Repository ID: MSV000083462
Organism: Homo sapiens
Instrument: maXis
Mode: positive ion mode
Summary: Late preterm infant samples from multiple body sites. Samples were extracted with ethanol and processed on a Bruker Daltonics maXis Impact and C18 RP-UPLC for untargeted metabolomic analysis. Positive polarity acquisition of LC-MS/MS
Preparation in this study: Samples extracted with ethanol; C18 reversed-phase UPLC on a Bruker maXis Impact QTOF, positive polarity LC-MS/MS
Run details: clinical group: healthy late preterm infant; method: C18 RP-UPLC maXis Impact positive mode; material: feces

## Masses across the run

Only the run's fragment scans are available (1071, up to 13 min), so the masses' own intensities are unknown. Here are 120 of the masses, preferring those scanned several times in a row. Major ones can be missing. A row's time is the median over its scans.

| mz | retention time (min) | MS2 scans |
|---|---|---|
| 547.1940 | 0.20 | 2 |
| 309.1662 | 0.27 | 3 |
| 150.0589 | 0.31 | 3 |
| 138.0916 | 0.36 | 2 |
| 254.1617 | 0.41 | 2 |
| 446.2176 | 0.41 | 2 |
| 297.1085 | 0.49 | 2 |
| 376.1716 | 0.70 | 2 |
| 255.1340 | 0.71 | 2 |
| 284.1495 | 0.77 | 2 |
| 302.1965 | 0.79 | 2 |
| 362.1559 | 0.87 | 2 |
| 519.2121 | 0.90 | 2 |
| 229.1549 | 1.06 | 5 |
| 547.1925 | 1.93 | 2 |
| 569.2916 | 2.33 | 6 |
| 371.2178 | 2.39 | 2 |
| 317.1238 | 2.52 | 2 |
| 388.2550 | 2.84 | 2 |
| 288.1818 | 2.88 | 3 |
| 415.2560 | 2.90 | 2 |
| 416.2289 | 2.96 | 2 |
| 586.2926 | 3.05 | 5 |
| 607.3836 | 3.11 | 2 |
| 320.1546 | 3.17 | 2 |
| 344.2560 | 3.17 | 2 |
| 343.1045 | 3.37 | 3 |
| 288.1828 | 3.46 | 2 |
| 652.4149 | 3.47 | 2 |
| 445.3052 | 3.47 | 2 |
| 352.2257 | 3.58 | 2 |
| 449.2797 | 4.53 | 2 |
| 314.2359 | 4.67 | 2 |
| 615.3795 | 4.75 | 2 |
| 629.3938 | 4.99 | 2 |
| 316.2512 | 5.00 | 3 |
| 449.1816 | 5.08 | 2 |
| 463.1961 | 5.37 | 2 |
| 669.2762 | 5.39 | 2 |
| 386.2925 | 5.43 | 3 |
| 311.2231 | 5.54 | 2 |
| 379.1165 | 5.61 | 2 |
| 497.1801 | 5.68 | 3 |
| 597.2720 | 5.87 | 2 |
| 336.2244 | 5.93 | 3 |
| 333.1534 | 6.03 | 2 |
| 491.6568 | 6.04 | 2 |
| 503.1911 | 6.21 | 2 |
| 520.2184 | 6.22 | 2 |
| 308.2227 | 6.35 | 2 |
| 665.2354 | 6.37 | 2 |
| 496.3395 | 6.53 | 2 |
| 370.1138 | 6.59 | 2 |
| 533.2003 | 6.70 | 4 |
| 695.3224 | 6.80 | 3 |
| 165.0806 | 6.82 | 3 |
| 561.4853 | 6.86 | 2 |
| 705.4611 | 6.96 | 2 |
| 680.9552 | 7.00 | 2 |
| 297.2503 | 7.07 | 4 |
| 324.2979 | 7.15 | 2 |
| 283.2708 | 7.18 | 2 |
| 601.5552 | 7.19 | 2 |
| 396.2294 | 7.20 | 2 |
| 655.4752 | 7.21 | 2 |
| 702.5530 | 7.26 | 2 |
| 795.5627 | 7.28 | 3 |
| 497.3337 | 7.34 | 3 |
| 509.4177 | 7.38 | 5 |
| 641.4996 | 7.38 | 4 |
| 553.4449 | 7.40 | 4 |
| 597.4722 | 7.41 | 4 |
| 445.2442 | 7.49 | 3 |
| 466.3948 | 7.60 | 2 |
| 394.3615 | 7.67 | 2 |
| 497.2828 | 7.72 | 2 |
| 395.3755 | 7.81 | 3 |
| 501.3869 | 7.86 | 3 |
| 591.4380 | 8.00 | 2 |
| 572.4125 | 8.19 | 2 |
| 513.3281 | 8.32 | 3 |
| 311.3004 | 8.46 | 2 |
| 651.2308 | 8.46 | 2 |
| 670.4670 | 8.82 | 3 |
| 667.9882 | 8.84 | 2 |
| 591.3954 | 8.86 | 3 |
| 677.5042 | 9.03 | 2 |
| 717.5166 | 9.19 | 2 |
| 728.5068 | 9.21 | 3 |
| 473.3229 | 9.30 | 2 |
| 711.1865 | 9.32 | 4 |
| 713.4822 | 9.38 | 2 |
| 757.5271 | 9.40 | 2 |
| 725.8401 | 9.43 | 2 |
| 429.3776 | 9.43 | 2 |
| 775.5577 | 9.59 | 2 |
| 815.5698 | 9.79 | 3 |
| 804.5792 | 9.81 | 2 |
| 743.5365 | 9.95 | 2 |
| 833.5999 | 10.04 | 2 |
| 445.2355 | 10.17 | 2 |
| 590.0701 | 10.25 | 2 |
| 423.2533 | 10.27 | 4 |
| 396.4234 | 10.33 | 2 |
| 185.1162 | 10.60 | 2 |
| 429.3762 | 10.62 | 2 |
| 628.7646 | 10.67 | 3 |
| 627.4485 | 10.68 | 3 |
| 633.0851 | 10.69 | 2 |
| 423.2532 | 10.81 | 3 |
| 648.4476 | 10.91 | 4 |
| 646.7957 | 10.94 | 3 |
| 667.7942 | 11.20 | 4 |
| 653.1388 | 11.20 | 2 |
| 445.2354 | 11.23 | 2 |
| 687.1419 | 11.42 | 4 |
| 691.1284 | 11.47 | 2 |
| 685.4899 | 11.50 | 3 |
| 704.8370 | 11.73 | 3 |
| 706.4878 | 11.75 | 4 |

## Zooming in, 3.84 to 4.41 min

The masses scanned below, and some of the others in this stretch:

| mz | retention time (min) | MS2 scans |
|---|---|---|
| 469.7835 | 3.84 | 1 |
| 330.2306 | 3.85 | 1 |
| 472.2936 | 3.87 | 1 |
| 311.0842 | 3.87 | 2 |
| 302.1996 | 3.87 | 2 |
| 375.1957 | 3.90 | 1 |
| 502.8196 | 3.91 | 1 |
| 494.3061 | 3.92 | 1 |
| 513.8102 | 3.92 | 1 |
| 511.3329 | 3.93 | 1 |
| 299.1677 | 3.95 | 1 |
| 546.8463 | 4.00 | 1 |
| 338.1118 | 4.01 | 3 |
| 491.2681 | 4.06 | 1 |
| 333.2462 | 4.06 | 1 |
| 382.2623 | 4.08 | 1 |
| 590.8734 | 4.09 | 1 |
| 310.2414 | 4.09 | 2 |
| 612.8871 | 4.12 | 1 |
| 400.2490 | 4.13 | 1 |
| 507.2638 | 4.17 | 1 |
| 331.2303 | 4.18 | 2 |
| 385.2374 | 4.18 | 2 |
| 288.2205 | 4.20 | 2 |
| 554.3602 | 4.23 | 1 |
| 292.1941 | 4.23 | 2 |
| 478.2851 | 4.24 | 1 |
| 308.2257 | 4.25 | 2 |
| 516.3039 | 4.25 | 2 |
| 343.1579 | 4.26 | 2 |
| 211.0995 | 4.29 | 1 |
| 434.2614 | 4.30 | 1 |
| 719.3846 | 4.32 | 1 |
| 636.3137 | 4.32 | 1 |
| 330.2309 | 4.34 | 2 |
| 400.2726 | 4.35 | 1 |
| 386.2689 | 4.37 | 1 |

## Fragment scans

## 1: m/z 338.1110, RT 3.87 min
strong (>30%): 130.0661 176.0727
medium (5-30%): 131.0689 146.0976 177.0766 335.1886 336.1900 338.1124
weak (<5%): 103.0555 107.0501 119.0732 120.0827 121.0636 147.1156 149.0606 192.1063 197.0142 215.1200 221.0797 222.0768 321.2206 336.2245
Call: Formula candidates: C14H22NNaO5P+, score 0.10.

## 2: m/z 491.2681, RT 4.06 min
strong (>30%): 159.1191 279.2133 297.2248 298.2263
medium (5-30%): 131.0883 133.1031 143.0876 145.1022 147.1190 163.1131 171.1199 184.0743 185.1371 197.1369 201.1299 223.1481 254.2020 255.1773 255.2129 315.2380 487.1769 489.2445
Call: Tentative composition C27H39O8+. Class: Steroids and steroid derivatives. A better scan would help confirm this.

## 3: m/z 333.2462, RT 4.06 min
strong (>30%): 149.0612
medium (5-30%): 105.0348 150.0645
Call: Tentative composition C21H33O3+. A better scan would help confirm this.
Structure candidates for C21H32O3 [M+H]+, most likely first:
  17alpha-hydroxypregnenolone, CC(=O)C1(O)CCC2C3CC=C4CC(O)CCC4(C)C3CCC21C, p=0.07
  Alfaxalone, CC(=O)C1CCC2C3CCC4CC(O)CCC4(C)C3C(=O)CC12C, p=0.04
  5beta-dihydrodeoxycorticosterone, CC12CCC(=O)CC1CCC1C2CCC2(C)C(C(=O)CO)CCC12, p=0.04
  none of these, p=0.85

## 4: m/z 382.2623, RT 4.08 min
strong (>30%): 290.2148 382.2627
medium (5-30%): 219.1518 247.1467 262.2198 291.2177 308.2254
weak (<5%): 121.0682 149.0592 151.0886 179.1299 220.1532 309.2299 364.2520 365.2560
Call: Assigned product ions: 308.2254 C18H30NO3+, 290.2148 C18H28NO2+. Tentative composition C21H36NO5+.
Structure candidates for C21H35NO5 [M+H]+, most likely first:
  2,3-dihydroxypropyl 4-(11-hydroxyundecylamino)benzoate, O=C(OCC(O)CO)c1ccc(NCCCCCCCCCCCO)cc1, p=0.14
  none of these, p=0.86

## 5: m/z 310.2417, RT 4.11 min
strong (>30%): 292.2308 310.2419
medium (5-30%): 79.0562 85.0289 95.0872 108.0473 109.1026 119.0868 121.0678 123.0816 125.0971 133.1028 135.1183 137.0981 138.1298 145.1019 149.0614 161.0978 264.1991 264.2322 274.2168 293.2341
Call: Tentative composition C18H32NO3+. A better scan would help confirm this.

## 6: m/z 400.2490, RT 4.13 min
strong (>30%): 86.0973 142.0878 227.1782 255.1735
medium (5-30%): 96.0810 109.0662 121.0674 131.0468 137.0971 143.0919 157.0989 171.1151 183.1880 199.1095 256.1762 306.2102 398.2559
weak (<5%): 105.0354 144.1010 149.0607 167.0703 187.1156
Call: Low-mass fragments fit 142.0878 C7H12NO2+, 86.0973 C5H12N+. Often a marker: 86.0973 (leucine or isoleucine immonium); isomers are possible.

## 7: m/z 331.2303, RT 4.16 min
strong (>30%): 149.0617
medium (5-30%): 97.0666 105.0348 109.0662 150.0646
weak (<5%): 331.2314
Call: The ion is C21H31O3+. A better scan would help confirm this. Much of the strong signal is not assigned to this ion.

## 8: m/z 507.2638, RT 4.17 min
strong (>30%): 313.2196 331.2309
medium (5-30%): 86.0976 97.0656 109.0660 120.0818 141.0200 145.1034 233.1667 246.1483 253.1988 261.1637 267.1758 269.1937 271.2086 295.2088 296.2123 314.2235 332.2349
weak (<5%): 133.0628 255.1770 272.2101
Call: Mass differences fit C6H8O6 to 331.2309. Low-mass fragments fit 86.0976 C5H12N+.

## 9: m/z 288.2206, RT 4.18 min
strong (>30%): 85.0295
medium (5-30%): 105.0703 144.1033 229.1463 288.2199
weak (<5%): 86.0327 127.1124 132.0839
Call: Formula candidates: C15H30NO4+, score 0.16. Low-mass fragments fit 85.0295 C4H5O2+.

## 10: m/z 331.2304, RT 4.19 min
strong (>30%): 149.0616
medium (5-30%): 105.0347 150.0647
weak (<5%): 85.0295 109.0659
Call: [M+H]+ of C21H30O3; a weak lead is hydroxyprogesterone, CC(=O)C1(O)CCC2C3CCC4=CC(=O)CCC4(C)C3CCC21C or something close to it. Class: Steroids and steroid derivatives. A better scan would help confirm this.
Structure candidates for C21H30O3 [M+H]+, most likely first:
  hydroxyprogesterone, CC(=O)C1(O)CCC2C3CCC4=CC(=O)CCC4(C)C3CCC21C, p=0.24
  16alpha-hydroxyprogesterone, CC(=O)C1C(O)CC2C3CCC4=CC(=O)CCC4(C)C3CCC21C, p=0.18
  CC(=O)C1CCC2(O)C3CCC4=CC(=O)CCC4(C)C3CCC12C, p=0.04
  15beta-Hydroxyprogesterone, CC(=O)C1CC(O)C2C3CCC4=CC(=O)CCC4(C)C3CCC12C, p=0.04
  12b-hydroxy-pregn-4-en-3,20-dione, CC(=O)C1CCC2C3CCC4=CC(=O)CCC4(C)C3CC(O)C12C, p=0.03
  none of these, p=0.47

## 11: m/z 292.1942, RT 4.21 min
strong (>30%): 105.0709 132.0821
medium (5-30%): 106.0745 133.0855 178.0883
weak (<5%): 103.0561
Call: Fragments: 178.0883 C10H12NO2+, 132.0821 C9H10N+, 105.0709 C8H9+. Ion C17H26NO3+, likely [M+H]+ of C17H25NO3; structure open.

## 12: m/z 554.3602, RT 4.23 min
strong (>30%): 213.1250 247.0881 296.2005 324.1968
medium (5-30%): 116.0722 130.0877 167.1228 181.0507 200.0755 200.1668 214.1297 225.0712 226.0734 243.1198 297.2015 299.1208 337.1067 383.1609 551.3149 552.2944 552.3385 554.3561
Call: Low-mass fragments fit 116.0722 C5H10NO2+.

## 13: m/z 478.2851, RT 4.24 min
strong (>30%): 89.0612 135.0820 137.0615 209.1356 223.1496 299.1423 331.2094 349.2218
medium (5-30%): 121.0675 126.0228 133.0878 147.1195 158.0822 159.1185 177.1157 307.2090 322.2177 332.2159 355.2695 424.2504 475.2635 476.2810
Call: Formula candidates: C23H44NO7S+, score 0.13. Mass differences fit 3 H2O to 424.2504. Low-mass fragments fit 89.0612 C4H9O2+. Often a marker: 89.0612 (polyethylene glycol unit); isomers are possible.

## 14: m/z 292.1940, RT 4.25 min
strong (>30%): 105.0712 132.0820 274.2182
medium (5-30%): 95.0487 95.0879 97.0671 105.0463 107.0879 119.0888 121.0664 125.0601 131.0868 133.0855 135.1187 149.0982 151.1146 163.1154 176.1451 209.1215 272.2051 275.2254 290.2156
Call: Ion C17H26NO3+, likely [M+H]+ of C17H25NO3; structure open. A better scan would help confirm this.

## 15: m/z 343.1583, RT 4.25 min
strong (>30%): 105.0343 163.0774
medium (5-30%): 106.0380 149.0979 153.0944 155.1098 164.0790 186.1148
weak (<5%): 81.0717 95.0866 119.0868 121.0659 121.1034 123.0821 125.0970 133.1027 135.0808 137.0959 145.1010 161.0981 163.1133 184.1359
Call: [M+H]+ of C20H22O5; a weak lead is Di(propylene glycol) dibenzoate, CC(COCC(C)OC(=O)c1ccccc1)OC(=O)c1ccccc1 or something close to it. A better scan would help confirm this.
Structure candidates for C20H22O5 [M+H]+, most likely first:
  Di(propylene glycol) dibenzoate, CC(COCC(C)OC(=O)c1ccccc1)OC(=O)c1ccccc1, p=0.35
  2-(2-benzoyloxypropoxy)propyl benzoate, CC(COC(=O)c1ccccc1)OCC(C)OC(=O)c1ccccc1, p=0.20
  3-(3-benzoyloxypropoxy)propyl benzoate, O=C(OCCCOCCCOC(=O)c1ccccc1)c1ccccc1, p=0.11
  3-(2-benzoyloxypropoxy)propyl benzoate, CC(COCCCOC(=O)c1ccccc1)OC(=O)c1ccccc1, p=0.03
  none of these, p=0.31

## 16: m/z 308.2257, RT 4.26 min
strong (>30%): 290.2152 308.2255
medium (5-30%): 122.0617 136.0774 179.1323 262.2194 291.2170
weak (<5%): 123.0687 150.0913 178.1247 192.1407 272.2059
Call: Ion C18H30NO3+, likely [M+H]+ of C18H29NO3; structure open.

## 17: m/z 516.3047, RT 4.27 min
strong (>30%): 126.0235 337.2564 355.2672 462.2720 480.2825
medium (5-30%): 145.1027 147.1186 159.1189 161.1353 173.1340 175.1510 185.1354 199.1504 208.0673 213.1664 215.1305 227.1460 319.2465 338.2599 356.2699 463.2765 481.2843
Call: Likely taurohyocholic acid, CC(CCC(=O)NCCS(=O)(=O)O)C1CCC2C3C(O)C(O)C4CC(O)CCC4(C)C3CCC12C (C26H45NO7S, [M+H]+). Class: Steroids and steroid derivatives.
Structure candidates for C26H45NO7S [M+H]+, most likely first:
  taurohyocholic acid, CC(CCC(=O)NCCS(=O)(=O)O)C1CCC2C3C(O)C(O)C4CC(O)CCC4(C)C3CCC12C, p=0.74
  none of these, p=0.26

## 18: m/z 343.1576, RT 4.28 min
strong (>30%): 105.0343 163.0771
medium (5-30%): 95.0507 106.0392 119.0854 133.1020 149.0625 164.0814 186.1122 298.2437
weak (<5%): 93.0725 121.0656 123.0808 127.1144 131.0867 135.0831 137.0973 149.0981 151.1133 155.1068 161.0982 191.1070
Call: [M+H]+ of C20H22O5; a weak lead is Di(propylene glycol) dibenzoate, CC(COCC(C)OC(=O)c1ccccc1)OC(=O)c1ccccc1 or something close to it. A better scan would help confirm this.
Structure candidates for C20H22O5 [M+H]+, most likely first:
  Di(propylene glycol) dibenzoate, CC(COCC(C)OC(=O)c1ccccc1)OC(=O)c1ccccc1, p=0.36
  3-(3-benzoyloxypropoxy)propyl benzoate, O=C(OCCCOCCCOC(=O)c1ccccc1)c1ccccc1, p=0.08
  2-(2-benzoyloxypropoxy)propyl benzoate, CC(COC(=O)c1ccccc1)OCC(C)OC(=O)c1ccccc1, p=0.07
  3-(2-benzoyloxypropoxy)propyl benzoate, CC(COCCCOC(=O)c1ccccc1)OC(=O)c1ccccc1, p=0.03
  none of these, p=0.46

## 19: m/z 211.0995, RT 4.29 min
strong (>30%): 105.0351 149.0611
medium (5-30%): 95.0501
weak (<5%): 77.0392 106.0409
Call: Likely 2-(2-Hydroxyethoxy)ethyl benzoate, O=C(OCCOCCO)c1ccccc1 (C11H14O4, [M+H]+). Class: Benzene and substituted derivatives.
Structure candidates for C11H14O4 [M+H]+, most likely first:
  2-(2-Hydroxyethoxy)ethyl benzoate, O=C(OCCOCCO)c1ccccc1, p=0.75
  none of these, p=0.25

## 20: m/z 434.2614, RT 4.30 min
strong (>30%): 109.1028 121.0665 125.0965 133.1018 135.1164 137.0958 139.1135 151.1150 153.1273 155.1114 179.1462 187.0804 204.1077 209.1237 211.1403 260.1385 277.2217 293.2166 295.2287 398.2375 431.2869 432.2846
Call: Tentative composition C23H36N3O5+. A better scan would help confirm this.

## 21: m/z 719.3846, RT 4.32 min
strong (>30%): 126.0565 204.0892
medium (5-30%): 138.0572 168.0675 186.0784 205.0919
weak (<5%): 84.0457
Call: Tentative composition C34H59N2O12S+.

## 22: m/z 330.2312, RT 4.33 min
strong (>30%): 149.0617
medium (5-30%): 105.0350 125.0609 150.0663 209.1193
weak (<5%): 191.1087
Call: Tentative composition C17H32NO5+. A better scan would help confirm this. Much of the strong signal is not assigned to this ion.

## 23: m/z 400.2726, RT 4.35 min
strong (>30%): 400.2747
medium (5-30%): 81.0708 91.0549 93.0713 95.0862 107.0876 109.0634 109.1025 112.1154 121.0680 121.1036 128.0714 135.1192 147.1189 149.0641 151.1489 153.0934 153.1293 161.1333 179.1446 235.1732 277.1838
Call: Fragment formulas: 161.1333 C12H17+, 153.1293 C10H17O+. Tentative composition C21H38NO6+.

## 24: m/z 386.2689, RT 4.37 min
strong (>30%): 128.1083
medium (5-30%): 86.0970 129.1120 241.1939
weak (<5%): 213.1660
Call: Ion C19H36N3O5+, likely [M+H]+ of C19H35N3O5; structure open.

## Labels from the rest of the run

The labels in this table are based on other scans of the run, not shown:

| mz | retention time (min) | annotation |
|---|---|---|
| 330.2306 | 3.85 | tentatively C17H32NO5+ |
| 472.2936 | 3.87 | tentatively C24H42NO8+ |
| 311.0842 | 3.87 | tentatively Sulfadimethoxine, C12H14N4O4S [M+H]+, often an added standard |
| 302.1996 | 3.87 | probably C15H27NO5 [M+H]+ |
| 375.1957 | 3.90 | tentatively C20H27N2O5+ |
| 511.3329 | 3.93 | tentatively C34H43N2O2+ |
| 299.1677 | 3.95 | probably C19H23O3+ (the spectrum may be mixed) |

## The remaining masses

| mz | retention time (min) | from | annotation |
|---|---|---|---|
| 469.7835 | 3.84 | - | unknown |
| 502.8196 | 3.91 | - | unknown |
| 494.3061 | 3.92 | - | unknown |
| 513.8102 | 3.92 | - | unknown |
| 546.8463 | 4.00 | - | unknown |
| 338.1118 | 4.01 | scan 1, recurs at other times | unknown (perhaps background, or a peak's tail) |
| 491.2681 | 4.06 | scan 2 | tentatively C27H39O8+ |
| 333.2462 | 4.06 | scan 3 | tentatively C21H33O3+ |
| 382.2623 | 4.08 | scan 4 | tentatively C21H36NO5+ |
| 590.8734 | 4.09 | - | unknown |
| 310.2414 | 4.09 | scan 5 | tentatively C18H32NO3+ |
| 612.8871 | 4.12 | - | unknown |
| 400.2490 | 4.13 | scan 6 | unknown |
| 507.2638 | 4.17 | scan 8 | unknown |
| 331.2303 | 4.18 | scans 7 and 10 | tentatively hydroxyprogesterone or an isomer, C21H30O3 [M+H]+ |
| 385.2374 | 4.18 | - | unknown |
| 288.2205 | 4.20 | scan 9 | unknown |
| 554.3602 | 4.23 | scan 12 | unknown |
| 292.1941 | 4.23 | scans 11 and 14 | probably C17H25NO3 [M+H]+ |
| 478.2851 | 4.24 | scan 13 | unknown |
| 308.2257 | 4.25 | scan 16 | probably C18H29NO3 [M+H]+ |
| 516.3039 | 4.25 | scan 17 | likely taurohyocholic acid, C26H45NO7S [M+H]+ |
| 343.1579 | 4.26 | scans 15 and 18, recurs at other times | tentatively Di(propylene glycol) dibenzoate or an isomer, C20H22O5 [M+H]+, usually a lab contaminant (perhaps background, or a peak's tail) |
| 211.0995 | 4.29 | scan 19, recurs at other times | likely 2-(2-Hydroxyethoxy)ethyl benzoate, C11H14O4 [M+H]+, usually a lab contaminant (perhaps background, or a peak's tail) |
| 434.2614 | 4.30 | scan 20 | tentatively C23H36N3O5+ |
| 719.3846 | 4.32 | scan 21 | tentatively C34H59N2O12S+ |
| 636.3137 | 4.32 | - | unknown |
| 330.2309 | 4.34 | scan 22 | tentatively C17H32NO5+ (the spectrum may be mixed) |
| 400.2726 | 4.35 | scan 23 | tentatively C21H38NO6+ |
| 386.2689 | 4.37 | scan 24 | probably C19H35N3O5 [M+H]+ |